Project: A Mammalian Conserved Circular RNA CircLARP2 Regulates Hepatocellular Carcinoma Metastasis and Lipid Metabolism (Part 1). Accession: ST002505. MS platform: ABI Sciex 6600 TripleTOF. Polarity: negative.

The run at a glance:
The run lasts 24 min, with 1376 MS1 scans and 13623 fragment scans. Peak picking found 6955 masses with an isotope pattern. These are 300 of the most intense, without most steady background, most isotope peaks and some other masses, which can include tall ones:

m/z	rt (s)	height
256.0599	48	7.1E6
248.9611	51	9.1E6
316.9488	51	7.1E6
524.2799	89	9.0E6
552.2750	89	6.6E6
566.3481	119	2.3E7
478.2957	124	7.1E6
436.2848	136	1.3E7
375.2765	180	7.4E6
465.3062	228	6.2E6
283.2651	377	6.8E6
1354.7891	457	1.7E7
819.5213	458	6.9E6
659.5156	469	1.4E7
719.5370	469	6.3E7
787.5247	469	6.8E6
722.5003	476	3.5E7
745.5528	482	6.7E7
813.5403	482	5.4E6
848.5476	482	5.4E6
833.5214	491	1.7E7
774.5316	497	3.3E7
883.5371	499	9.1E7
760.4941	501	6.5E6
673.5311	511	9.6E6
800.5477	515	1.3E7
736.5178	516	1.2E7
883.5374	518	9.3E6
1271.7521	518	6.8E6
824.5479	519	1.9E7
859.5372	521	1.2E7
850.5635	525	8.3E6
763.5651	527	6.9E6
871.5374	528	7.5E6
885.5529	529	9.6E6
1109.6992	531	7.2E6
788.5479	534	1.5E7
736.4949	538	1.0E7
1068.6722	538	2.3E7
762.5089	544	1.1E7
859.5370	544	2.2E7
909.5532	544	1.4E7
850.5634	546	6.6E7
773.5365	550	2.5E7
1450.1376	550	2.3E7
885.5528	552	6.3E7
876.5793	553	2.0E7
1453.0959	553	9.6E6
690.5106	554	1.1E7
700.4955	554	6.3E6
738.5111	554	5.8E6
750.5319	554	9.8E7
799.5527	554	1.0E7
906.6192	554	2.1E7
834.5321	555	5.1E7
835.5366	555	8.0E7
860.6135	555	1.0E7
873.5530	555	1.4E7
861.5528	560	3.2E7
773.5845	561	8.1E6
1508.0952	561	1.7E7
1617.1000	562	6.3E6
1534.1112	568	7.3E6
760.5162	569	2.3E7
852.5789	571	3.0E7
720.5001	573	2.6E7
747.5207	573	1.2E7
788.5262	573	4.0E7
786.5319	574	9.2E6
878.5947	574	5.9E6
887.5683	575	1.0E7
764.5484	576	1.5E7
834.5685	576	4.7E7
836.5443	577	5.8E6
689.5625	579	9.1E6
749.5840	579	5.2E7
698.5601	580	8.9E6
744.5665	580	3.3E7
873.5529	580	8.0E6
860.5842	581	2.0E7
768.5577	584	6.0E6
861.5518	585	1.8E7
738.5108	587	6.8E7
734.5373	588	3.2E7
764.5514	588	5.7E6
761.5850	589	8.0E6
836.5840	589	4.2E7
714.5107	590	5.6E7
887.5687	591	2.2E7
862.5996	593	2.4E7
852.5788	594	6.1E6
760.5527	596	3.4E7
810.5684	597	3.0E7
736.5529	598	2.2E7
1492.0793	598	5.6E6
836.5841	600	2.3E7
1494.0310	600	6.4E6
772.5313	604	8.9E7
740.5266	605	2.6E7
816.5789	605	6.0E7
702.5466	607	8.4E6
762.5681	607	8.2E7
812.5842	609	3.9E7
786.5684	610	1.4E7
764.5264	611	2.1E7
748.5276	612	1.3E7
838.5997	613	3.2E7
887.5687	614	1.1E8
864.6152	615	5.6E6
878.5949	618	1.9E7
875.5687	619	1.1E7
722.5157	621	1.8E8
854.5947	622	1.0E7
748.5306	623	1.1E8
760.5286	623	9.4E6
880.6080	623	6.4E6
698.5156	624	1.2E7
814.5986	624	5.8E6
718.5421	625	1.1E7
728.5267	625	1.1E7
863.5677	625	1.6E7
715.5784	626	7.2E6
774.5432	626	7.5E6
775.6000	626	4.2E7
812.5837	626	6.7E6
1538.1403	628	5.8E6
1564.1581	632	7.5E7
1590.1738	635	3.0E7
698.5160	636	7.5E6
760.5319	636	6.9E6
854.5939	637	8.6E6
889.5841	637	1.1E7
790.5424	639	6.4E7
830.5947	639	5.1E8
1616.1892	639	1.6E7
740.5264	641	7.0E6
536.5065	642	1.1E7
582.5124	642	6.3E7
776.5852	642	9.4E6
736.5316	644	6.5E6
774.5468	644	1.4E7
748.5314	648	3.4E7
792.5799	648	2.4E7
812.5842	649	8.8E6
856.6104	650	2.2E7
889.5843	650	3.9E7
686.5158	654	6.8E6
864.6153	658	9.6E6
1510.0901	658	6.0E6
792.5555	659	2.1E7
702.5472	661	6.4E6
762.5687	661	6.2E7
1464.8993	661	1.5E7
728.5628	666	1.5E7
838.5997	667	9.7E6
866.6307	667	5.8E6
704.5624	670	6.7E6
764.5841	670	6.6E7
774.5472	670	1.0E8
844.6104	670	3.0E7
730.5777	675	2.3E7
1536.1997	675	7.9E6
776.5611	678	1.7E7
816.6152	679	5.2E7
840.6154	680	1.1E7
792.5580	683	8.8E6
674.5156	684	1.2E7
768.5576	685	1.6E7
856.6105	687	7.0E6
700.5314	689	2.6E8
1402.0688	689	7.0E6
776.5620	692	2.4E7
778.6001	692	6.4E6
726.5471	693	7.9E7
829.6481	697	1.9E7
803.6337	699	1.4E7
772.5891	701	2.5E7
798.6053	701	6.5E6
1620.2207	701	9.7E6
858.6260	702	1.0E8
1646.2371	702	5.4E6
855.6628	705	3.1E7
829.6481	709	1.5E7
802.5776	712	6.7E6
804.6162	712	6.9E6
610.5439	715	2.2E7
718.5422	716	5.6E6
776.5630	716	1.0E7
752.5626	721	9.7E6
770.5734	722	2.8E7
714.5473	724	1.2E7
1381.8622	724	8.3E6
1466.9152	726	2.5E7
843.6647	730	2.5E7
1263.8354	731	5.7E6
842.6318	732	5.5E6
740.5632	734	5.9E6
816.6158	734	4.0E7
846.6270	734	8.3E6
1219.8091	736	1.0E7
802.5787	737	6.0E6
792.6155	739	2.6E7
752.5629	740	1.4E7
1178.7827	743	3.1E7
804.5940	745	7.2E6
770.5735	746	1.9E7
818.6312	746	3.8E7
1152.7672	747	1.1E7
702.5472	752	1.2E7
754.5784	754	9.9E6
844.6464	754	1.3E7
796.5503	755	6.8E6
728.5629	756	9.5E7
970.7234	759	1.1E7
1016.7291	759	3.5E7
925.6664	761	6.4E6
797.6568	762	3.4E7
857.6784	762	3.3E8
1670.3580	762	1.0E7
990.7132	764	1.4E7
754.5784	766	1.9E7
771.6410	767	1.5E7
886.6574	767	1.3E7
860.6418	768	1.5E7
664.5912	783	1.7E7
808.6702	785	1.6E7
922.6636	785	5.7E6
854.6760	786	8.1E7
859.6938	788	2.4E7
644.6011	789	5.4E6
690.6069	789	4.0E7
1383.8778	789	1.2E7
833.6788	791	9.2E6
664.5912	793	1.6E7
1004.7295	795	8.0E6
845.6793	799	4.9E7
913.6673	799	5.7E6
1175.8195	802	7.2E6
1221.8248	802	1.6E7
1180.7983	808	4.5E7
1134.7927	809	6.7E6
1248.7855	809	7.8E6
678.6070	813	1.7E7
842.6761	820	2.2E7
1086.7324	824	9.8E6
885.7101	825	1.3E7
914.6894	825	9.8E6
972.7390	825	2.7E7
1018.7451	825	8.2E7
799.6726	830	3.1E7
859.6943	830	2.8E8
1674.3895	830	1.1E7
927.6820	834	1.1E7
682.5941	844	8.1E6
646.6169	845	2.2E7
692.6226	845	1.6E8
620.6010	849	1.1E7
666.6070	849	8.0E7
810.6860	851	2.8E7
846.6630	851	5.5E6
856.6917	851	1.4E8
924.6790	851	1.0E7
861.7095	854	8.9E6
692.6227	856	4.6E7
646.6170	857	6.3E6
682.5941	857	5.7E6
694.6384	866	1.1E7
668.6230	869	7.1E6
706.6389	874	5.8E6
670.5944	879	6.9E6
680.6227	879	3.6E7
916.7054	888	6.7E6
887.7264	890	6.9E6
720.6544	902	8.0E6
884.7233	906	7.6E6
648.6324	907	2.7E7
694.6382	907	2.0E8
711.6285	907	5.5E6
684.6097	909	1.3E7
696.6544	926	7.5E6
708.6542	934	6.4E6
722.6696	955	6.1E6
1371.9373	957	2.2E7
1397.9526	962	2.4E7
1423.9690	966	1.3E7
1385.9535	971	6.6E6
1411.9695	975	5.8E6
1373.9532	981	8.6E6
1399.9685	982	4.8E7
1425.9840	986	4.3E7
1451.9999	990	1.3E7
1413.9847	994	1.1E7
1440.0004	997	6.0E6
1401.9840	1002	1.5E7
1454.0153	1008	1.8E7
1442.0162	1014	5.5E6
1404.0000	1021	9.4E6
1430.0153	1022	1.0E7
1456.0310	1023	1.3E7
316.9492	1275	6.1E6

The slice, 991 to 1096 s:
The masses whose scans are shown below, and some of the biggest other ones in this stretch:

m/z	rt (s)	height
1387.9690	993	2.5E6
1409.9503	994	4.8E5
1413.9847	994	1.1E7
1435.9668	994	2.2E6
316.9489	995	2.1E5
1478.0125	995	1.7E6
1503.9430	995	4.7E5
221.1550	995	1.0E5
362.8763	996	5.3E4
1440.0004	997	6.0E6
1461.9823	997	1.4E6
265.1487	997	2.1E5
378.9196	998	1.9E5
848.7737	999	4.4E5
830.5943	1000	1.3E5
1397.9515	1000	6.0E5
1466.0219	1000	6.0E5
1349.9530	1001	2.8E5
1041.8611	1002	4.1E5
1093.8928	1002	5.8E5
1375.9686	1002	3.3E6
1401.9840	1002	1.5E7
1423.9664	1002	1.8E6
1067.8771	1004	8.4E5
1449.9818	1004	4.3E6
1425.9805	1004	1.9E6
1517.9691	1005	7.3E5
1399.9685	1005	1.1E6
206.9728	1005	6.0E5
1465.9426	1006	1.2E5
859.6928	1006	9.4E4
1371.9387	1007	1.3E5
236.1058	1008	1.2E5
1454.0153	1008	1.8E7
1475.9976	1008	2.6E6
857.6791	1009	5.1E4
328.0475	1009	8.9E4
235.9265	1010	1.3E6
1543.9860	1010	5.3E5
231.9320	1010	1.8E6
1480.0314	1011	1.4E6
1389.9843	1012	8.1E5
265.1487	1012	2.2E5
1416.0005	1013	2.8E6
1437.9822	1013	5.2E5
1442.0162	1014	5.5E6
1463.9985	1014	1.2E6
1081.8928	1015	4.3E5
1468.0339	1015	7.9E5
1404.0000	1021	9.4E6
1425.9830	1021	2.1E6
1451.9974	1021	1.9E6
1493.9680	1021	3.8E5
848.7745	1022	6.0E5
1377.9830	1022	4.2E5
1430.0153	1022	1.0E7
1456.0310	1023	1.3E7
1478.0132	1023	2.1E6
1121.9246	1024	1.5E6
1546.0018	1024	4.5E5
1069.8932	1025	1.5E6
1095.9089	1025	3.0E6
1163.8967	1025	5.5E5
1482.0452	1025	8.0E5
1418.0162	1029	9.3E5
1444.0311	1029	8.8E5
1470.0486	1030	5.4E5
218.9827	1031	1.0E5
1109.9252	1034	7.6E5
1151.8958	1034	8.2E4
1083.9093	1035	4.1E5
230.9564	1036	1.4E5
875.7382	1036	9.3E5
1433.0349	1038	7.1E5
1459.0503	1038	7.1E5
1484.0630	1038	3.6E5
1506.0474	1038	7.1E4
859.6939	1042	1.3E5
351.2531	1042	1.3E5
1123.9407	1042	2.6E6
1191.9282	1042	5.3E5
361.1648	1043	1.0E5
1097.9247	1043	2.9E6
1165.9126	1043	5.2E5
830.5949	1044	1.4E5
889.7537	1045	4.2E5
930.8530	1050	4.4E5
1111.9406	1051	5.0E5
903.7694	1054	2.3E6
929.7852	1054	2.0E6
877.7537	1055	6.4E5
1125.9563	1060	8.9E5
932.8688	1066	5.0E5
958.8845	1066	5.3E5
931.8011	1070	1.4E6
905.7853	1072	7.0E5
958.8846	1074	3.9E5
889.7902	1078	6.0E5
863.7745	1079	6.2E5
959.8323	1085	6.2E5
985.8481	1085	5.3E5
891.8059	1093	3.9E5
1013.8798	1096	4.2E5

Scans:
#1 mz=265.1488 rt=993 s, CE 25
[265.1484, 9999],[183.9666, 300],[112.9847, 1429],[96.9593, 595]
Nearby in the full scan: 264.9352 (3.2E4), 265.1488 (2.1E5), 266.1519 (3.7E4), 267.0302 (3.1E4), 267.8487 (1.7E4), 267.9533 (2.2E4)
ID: Best ion formula, uncertain: C12H25O4S-. A better scan would help confirm this.

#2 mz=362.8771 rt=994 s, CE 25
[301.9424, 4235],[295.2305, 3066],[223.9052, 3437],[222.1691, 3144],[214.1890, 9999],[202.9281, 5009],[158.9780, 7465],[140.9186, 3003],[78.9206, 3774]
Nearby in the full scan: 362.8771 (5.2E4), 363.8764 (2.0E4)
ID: Reads as inorganic or metal-containing ion. Estimated probability 0.65.

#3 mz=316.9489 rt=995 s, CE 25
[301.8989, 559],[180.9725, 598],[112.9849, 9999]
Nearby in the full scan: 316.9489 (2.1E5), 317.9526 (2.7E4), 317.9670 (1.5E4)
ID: Reads as inorganic or metal-containing ion. Estimated probability 0.65.

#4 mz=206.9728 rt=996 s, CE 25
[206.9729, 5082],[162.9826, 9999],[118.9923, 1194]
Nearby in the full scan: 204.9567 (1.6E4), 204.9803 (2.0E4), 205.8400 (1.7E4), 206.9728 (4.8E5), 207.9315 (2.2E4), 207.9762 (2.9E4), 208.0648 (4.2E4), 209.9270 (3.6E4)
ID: Reads as inorganic or metal-containing ion. Estimated probability 0.80.

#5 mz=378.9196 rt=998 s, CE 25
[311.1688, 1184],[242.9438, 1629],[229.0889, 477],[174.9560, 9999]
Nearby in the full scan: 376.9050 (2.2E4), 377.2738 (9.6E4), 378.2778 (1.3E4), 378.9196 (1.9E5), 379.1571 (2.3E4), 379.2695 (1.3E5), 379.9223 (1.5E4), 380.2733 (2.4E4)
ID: Reads as inorganic or metal-containing ion. A better scan would help confirm this. Estimated probability 0.78.

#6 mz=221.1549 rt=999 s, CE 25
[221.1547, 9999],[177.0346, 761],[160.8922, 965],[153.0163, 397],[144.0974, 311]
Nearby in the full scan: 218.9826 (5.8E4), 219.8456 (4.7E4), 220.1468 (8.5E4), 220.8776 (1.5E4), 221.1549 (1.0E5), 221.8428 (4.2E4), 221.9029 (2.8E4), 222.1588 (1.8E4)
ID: Composition C14H21O2-; not identified further. Possibly formed in the source.

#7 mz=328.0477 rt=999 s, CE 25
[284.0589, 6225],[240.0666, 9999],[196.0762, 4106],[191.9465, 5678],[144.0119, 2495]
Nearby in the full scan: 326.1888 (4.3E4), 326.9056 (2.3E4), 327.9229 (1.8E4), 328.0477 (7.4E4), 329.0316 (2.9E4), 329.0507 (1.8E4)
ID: Composition C16H10NO7-; not identified further. A better scan would help confirm this.

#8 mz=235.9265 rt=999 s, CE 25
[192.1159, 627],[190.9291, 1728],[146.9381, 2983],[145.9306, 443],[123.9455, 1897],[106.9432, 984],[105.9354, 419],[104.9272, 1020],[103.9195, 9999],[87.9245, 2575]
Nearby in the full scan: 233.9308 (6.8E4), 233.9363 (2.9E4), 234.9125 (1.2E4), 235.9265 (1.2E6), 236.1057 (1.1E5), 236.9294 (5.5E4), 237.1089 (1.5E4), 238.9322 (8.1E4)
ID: Reads as inorganic or metal-containing ion. Estimated probability 0.80.

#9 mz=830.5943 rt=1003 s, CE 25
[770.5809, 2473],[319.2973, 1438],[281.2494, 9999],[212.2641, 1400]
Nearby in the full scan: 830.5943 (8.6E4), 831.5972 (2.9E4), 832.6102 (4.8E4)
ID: Likely the lipid PC 36:2 (C44H84NO8P, [M+HCOO]-). Estimated probability 0.81.
Assigned peaks:
- 281.2494 = C18H33O2-

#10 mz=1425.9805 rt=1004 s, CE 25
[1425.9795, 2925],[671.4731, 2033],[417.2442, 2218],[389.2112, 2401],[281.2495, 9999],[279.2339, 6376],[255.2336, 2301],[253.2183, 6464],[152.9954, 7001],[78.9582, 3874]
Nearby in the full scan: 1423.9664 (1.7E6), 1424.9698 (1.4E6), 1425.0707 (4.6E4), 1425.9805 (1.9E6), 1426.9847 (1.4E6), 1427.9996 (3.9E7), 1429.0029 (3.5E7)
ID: Best ion formula, uncertain: C79H143O17P2-. Estimated probability 0.69. Likely class: Glycerophospholipids.
Assigned peaks:
- 152.9954 = C3H6O5P-
- 253.2183 = C16H29O2-
- 255.2336 = C16H31O2-
- 279.2339 = C18H31O2-
- 281.2495 = C18H33O2-
- 389.2112 = C19H34O6P-
- 417.2442 = C28H33O3-
- 1425.9795 = precursor

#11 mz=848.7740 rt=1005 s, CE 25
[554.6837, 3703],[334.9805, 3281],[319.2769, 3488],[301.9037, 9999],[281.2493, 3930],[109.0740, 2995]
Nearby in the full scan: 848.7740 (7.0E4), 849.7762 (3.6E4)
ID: Best ion formula, uncertain: C53H102NO6-. A better scan would help confirm this. Much of the strong signal is not assigned to this ion.

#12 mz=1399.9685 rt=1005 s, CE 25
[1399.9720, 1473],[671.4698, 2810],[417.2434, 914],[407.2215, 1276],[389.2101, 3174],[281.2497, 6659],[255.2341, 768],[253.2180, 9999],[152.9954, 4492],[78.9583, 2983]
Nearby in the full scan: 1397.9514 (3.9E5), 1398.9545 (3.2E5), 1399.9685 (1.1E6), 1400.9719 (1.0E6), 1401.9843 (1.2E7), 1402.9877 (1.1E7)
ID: Best ion formula, uncertain: C77H141O17P2-. A better scan would help confirm this. Estimated probability 0.69.
Assigned peaks:
- 152.9954 = C3H6O5P-
- 253.2180 = C16H29O2-
- 255.2341 = C16H31O2-
- 281.2497 = C18H33O2-
- 389.2101 = C19H34O6P-
- 407.2215 = C19H36O7P-
- 417.2434 = C21H38O6P-
- 1399.9720 = precursor

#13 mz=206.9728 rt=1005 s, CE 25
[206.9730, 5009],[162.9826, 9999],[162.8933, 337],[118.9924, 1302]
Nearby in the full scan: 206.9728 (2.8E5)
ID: Reads as inorganic or metal-containing ion. Estimated probability 0.80.

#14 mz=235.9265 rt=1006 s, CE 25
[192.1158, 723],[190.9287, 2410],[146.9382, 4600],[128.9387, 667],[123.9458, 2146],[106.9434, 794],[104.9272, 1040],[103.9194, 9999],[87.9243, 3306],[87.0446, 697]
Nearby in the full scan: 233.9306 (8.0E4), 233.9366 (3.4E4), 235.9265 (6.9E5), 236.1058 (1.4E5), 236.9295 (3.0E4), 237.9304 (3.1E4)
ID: Reads as inorganic or metal-containing ion. Estimated probability 0.80.

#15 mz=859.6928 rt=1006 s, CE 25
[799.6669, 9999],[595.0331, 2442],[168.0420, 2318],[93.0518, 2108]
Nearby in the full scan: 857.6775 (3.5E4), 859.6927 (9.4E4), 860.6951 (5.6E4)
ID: Best ion formula, uncertain: C48H96N2O8P-. A better scan would help confirm this.

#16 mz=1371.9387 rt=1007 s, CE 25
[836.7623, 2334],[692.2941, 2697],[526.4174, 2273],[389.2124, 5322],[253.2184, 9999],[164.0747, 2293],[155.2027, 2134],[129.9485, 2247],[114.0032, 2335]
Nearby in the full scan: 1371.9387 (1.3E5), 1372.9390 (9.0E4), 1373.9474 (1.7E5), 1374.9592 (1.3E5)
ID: Likely formula C75H138O17P2 ([M-H]-, ion C75H137O17P2-).

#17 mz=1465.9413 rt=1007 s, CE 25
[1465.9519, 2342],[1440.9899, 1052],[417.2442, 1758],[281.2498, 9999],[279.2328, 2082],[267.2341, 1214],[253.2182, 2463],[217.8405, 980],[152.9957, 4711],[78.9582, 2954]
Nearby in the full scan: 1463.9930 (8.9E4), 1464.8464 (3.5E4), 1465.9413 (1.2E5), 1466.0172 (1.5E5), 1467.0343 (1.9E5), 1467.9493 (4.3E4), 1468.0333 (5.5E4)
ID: A weak lead: CL 68:5, C77H140O17P2, [M-H+HCOONa]-. Another ion of the same compound would help confirm this. Estimated probability 0.67. The spectrum may be mixed.
Assigned peaks:
- 253.2182 = C16H29O2-
- 267.2341 = C17H31O2-
- 281.2498 = C18H33O2-
- 417.2442 = C28H33O3-
- 1465.9519 = precursor

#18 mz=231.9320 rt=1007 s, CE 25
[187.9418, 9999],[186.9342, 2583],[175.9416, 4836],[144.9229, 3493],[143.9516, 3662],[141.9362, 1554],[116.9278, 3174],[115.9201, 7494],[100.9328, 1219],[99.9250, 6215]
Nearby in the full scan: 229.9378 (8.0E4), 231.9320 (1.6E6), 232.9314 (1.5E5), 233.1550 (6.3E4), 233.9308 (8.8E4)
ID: Reads as inorganic or metal-containing ion. Estimated probability 0.80.

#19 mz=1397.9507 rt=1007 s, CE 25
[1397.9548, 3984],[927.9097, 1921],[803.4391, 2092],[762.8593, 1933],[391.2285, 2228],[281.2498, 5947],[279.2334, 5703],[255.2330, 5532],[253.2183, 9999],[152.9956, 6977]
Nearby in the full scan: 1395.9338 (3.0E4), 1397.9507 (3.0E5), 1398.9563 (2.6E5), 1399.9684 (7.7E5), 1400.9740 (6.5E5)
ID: Likely formula C77H140O17P2 ([M-H]-, ion C77H139O17P2-). A better scan would help confirm this. Estimated probability 0.71.
Assigned peaks:
- 152.9956 = C3H6O5P-
- 253.2183 = C16H29O2-
- 255.2330 = C16H31O2-
- 279.2334 = C18H31O2-
- 281.2498 = C18H33O2-
- 391.2285 = C26H31O3-
- 1397.9548 = precursor

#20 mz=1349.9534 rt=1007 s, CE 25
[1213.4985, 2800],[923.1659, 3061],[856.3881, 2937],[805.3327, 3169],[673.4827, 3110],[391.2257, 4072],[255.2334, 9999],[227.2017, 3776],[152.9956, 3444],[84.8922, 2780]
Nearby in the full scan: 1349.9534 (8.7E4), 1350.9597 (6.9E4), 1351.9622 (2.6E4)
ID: A weak lead: CL 64:1, C73H140O17P2, [M-H]-. Estimated probability 0.63.
Assigned peaks:
- 152.9956 = C3H6O5P-
- 227.2017 = C14H27O2-
- 255.2334 = C16H31O2-
- 391.2257 = C19H36O6P-

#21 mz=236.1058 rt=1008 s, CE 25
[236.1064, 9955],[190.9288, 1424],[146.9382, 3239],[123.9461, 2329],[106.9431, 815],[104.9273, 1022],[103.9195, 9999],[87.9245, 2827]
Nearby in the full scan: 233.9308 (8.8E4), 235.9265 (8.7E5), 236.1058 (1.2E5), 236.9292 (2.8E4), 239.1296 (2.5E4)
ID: Reads as inorganic or metal-containing ion. Estimated probability 0.80. The spectrum may be mixed.

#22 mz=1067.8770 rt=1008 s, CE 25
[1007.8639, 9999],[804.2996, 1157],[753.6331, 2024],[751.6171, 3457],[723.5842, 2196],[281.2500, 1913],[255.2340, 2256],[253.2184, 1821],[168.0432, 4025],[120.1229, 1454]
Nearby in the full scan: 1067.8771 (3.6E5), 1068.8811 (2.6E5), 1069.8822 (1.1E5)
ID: Best ion formula, uncertain: C62H120N2O9P-.

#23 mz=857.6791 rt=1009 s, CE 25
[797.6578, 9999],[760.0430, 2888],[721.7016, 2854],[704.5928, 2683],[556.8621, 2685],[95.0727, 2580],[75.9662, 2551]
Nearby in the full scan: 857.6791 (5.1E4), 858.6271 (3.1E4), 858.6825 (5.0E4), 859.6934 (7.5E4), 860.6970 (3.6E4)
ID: A weak lead: SM 41:2;O2, C46H91N2O6P, [M+CH3COO]-.

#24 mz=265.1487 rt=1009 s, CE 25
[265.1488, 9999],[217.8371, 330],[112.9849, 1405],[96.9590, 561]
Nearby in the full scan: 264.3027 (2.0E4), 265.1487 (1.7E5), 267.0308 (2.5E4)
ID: Best ion formula, uncertain: C12H25O4S-. A better scan would help confirm this.

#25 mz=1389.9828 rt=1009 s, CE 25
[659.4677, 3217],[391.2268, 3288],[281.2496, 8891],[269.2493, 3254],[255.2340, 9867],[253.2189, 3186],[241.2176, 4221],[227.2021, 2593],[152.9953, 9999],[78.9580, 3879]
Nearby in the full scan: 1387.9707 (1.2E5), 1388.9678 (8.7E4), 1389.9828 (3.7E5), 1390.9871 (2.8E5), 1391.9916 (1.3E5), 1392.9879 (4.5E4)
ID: Best ion formula, uncertain: C76H143O17P2-. Estimated probability 0.53.
Assigned peaks:
- 227.2021 = C14H27O2-
- 241.2176 = C15H29O2-
- 253.2189 = C16H29O2-
- 255.2340 = C16H31O2-
- 269.2493 = C17H33O2-
- 281.2496 = C18H33O2-
- 391.2268 = C19H36O6P-

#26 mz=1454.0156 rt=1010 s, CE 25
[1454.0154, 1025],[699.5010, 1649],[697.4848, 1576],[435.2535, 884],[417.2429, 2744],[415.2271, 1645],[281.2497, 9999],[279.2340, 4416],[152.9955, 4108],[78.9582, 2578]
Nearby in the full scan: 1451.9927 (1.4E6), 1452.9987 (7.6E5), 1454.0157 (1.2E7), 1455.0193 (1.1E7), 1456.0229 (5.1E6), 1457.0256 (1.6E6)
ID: Best ion formula, uncertain: C81H147O17P2-. The call may need more than this one scan. Estimated probability 0.53.
Assigned peaks:
- 152.9955 = C3H6O5P-
- 279.2340 = C18H31O2-
- 281.2497 = C18H33O2-
- 415.2271 = C21H36O6P-
- 417.2429 = C21H38O6P-
- 435.2535 = C21H40O7P-
- 1454.0154 = precursor

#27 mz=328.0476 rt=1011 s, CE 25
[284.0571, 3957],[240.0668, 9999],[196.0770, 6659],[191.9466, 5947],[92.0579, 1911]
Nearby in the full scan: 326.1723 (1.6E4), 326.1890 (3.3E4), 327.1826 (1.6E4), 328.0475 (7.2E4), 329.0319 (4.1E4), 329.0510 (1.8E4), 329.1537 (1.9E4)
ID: Likely formula C16H11NO7 ([M-H]-, ion C16H10NO7-). Estimated probability 0.97. Likely class: Benzene and substituted derivatives.
Assigned peaks:
- 196.0770 = C13H10NO- loss of C3O6
- 240.0668 = C14H10NO3- loss of C2O4
- 284.0571 = C15H10NO5- loss of CO2
Candidates for C16H11NO7 [M-H]-, with the chance of each:
- 5-[(4-carboxybenzoyl)amino]benzene-1,3-dicarboxylic acid, O=C(O)c1ccc(C(=O)Nc2cc(C(=O)O)cc(C(=O)O)c2)cc1, p=0.23
- 5-[(2-carboxybenzoyl)amino]benzene-1,3-dicarboxylic acid, O=C(O)c1cc(NC(=O)c2ccccc2C(=O)O)cc(C(=O)O)c1, p=0.07
- something else, p=0.70

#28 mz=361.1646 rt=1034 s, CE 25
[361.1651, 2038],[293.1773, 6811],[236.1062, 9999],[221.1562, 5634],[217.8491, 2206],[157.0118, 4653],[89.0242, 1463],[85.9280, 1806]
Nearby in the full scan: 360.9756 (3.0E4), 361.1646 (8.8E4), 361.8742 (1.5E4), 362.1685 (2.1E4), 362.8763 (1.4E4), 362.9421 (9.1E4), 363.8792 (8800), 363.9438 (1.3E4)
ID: Likely formula C17H26O4 ([M-H+HCOONa]-, ion C18H26NaO6-). Another ion of the same compound would help confirm this. Estimated probability 0.91.
Assigned peaks:
- 89.0242 = C3H5O3-
- 157.0118 = C4H6NaO5-
- 221.1562 = C14H21O2- loss of C4H5NaO4
- 236.1062 = C13H16O4-•
- 293.1773 = C17H25O4- loss of CHNaO2
- 361.1651 = precursor

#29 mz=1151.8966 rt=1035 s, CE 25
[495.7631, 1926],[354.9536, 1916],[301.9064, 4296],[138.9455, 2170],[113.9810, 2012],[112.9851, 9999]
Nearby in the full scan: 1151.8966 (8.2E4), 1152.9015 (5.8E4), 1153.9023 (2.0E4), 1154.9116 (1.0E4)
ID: Best ion formula, uncertain: C64H125N2NaO11P-. Another ion of the same compound would help confirm this. Estimated probability 0.68.
Assigned peaks:
- 112.9851 = C2H2NaO4-
- 113.9810 = CHNNaO4-

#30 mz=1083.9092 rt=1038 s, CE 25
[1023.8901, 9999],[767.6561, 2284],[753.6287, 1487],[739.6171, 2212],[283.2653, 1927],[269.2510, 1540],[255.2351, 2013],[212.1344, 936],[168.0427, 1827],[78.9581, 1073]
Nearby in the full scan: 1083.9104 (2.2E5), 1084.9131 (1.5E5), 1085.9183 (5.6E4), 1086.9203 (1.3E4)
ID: Likely formula C62H123N2O7P ([M+HCOO]-, ion C63H124N2O9P-). Estimated probability 0.74.
Assigned peaks:
- 168.0427 = C4H11NO4P-
- 283.2653 = C18H35O2-
- 1023.8901 = C61H120N2O7P- loss of C2H4O2

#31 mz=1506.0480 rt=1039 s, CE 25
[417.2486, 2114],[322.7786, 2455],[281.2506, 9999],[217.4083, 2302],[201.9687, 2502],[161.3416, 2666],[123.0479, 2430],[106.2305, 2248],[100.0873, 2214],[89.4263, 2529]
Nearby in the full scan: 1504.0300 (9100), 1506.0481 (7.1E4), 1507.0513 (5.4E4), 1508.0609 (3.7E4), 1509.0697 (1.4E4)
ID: Best ion formula, uncertain: C85H151O17P2-. Much of the strong signal is not assigned to this ion.

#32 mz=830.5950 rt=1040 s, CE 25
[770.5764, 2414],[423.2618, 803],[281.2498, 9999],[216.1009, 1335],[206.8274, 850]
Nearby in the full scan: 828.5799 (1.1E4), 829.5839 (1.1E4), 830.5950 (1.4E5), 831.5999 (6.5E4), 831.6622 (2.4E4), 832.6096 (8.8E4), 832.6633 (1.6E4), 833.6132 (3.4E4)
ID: phosphatidylcholine; PC 18:1_18:1; C44H84NO8P; [M+HCOO]-.
Assigned peaks:
- 216.1009 = C6H19NO5P-
- 281.2498 = C18H33O2-

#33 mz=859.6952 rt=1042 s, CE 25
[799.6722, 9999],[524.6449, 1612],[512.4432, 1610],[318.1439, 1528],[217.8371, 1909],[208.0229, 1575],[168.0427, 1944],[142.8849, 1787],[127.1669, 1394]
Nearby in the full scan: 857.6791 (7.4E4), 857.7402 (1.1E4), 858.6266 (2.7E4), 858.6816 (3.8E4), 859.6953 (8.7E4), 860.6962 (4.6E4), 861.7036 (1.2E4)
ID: Lipid: SM 42:1;O2 (C47H95N2O6P, [M+HCOO]-). Sum composition; the individual chains are not resolved.
Assigned peaks:
- 168.0427 = C4H11NO4P-
- 208.0229 = C2H11NO8P-
- 799.6722 = C46H92N2O6P- loss of C2H4O2

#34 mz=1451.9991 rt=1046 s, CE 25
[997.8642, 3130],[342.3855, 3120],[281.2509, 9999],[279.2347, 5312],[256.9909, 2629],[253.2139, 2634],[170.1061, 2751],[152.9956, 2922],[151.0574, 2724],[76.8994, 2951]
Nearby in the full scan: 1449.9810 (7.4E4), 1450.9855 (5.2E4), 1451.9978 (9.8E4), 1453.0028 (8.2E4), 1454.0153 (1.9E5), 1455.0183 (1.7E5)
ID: Best ion formula, uncertain: C81H145O17P2-. A better scan would help confirm this.

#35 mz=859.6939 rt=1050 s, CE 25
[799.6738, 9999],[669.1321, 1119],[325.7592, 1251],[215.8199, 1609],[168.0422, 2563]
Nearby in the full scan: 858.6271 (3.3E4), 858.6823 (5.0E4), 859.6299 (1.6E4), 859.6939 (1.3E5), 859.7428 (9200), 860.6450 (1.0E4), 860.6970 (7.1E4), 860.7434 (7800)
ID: [M+HCOO]- of SM 42:1;O2, C47H95N2O6P (rule-based lipid annotation). Sum composition; the individual chains are not resolved.
Assigned peaks:
- 799.6738 = C46H92N2O6P- loss of C2H4O2

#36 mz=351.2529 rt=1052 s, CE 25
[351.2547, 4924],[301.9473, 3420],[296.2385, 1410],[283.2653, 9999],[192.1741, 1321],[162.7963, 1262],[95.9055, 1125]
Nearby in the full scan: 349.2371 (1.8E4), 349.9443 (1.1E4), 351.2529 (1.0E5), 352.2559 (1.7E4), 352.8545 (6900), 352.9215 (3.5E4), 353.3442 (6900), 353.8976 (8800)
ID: Composition C19H36NaO4-; not identified further. Another ion of the same compound would help confirm this. Estimated probability 0.94.
Assigned peaks:
- 283.2653 = C18H35O2- loss of CHNaO2
- 351.2547 = precursor

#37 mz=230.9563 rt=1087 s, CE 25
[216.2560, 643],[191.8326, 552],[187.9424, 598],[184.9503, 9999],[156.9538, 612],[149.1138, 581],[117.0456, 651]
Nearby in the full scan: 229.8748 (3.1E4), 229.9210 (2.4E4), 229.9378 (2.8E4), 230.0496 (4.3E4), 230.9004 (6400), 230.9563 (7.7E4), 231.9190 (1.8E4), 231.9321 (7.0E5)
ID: Reads as inorganic or metal-containing ion. Estimated probability 0.65.

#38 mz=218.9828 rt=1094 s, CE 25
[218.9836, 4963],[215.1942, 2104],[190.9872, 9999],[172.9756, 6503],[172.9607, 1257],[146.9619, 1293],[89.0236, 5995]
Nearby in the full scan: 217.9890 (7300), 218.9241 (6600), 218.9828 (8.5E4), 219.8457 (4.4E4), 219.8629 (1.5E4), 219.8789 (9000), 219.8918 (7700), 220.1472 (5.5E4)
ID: Reads as inorganic or metal-containing ion. Estimated probability 0.80.

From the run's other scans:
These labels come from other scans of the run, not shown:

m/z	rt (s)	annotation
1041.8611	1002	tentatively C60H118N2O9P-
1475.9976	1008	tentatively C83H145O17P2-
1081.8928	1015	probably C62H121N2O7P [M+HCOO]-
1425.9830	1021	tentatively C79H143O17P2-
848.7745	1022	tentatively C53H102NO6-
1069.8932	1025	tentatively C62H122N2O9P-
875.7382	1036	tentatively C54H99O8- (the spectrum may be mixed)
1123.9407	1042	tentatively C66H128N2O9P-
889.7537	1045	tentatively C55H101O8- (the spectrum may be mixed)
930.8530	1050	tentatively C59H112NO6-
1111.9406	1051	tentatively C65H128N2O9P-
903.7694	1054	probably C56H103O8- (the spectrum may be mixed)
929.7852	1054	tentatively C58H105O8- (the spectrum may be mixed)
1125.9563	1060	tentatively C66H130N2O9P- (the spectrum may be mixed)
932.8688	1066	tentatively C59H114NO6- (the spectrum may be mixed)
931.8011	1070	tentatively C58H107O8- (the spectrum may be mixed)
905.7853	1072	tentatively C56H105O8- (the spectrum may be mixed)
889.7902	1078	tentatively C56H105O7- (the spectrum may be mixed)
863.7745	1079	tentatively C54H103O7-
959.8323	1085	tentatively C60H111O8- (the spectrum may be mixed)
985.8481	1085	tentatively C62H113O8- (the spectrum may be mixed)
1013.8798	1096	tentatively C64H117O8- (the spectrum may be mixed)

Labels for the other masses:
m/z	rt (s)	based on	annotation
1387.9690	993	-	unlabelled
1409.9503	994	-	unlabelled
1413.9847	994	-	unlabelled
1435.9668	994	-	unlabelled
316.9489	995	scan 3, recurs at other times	probably an inorganic or metal-containing ion (perhaps background, or a peak's tail)
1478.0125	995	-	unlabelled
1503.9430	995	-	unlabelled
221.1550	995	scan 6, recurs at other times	probably C14H21O2- (perhaps background, or a peak's tail)
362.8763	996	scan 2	probably an inorganic or metal-containing ion
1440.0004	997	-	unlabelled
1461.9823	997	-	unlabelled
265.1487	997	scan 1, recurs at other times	tentatively C12H25O4S- (perhaps background, or a peak's tail)
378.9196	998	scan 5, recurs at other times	probably an inorganic or metal-containing ion (perhaps background, or a peak's tail)
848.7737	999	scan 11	tentatively C53H102NO6- (the spectrum may be mixed)
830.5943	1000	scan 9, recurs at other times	likely PC 36:2, C44H84NO8P [M+HCOO]- (perhaps background, or a peak's tail)
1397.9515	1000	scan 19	probably C77H140O17P2 [M-H]-
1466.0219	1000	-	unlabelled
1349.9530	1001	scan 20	tentatively CL 64:1, C73H140O17P2 [M-H]-
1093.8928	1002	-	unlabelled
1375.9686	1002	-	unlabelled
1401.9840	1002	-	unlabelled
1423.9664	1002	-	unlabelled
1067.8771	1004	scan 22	tentatively C62H120N2O9P-
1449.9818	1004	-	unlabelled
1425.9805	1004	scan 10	tentatively C79H143O17P2-
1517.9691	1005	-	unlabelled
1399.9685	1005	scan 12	tentatively C77H141O17P2-
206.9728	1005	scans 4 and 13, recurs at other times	probably an inorganic or metal-containing ion (perhaps background, or a peak's tail)
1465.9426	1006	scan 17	tentatively CL 68:5, C77H140O17P2 [M-H+HCOONa]- (the spectrum may be mixed)
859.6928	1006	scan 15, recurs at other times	tentatively C48H96N2O8P- (perhaps background, or a peak's tail)
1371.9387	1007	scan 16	probably C75H138O17P2 [M-H]-
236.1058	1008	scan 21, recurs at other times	probably an inorganic or metal-containing ion (perhaps background, or a peak's tail)
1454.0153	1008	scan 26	tentatively C81H147O17P2-
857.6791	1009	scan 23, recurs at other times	tentatively SM 41:2;O2, C46H91N2O6P [M+CH3COO]- (perhaps background, or a peak's tail)
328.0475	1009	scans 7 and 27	probably C16H11NO7 [M-H]-
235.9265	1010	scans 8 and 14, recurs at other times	probably an inorganic or metal-containing ion (perhaps background, or a peak's tail)
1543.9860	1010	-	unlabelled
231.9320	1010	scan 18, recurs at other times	probably an inorganic or metal-containing ion (perhaps background, or a peak's tail)
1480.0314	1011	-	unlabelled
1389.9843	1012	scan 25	tentatively C76H143O17P2-
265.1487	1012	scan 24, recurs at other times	tentatively C12H25O4S- (perhaps background, or a peak's tail)
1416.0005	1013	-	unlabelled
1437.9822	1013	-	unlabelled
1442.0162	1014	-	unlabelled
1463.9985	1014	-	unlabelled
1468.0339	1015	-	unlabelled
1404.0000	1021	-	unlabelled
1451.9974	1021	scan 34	tentatively C81H145O17P2-
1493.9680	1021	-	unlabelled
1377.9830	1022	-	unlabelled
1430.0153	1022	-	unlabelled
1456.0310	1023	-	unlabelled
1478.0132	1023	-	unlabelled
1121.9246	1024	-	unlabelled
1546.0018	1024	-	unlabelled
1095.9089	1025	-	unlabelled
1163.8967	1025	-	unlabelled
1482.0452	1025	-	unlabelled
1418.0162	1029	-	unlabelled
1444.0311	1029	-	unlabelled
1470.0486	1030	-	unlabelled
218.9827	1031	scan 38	probably an inorganic or metal-containing ion
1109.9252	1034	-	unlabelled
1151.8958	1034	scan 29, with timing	probably [M+HCOO+HCOONa]- of the molecule that gives 1083.9093 (C62H123N2O7P)
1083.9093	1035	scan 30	probably C62H123N2O7P [M+HCOO]-
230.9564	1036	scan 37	probably an inorganic or metal-containing ion
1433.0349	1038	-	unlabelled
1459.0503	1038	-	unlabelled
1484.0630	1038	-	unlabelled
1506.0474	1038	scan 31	tentatively C85H151O17P2- (the spectrum may be mixed)
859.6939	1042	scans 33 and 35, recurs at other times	SM 42:1;O2, C47H95N2O6P [M+HCOO]- (perhaps background, or a peak's tail)
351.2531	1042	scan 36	probably C19H36NaO4-
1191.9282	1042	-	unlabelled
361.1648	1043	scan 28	probably C17H26O4 [M-H+HCOONa]-
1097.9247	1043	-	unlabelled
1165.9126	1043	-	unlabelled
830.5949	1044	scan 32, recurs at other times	PC 18:1_18:1, C44H84NO8P [M+HCOO]- (perhaps background, or a peak's tail)
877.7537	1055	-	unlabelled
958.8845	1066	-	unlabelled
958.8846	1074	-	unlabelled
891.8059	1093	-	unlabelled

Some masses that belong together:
- At 1035 s, 2 masses probably come from one molecule, C62H123N2O7P: 1083.9093 [M+HCOO]- and 1151.8958 [M+HCOO+HCOONa]-.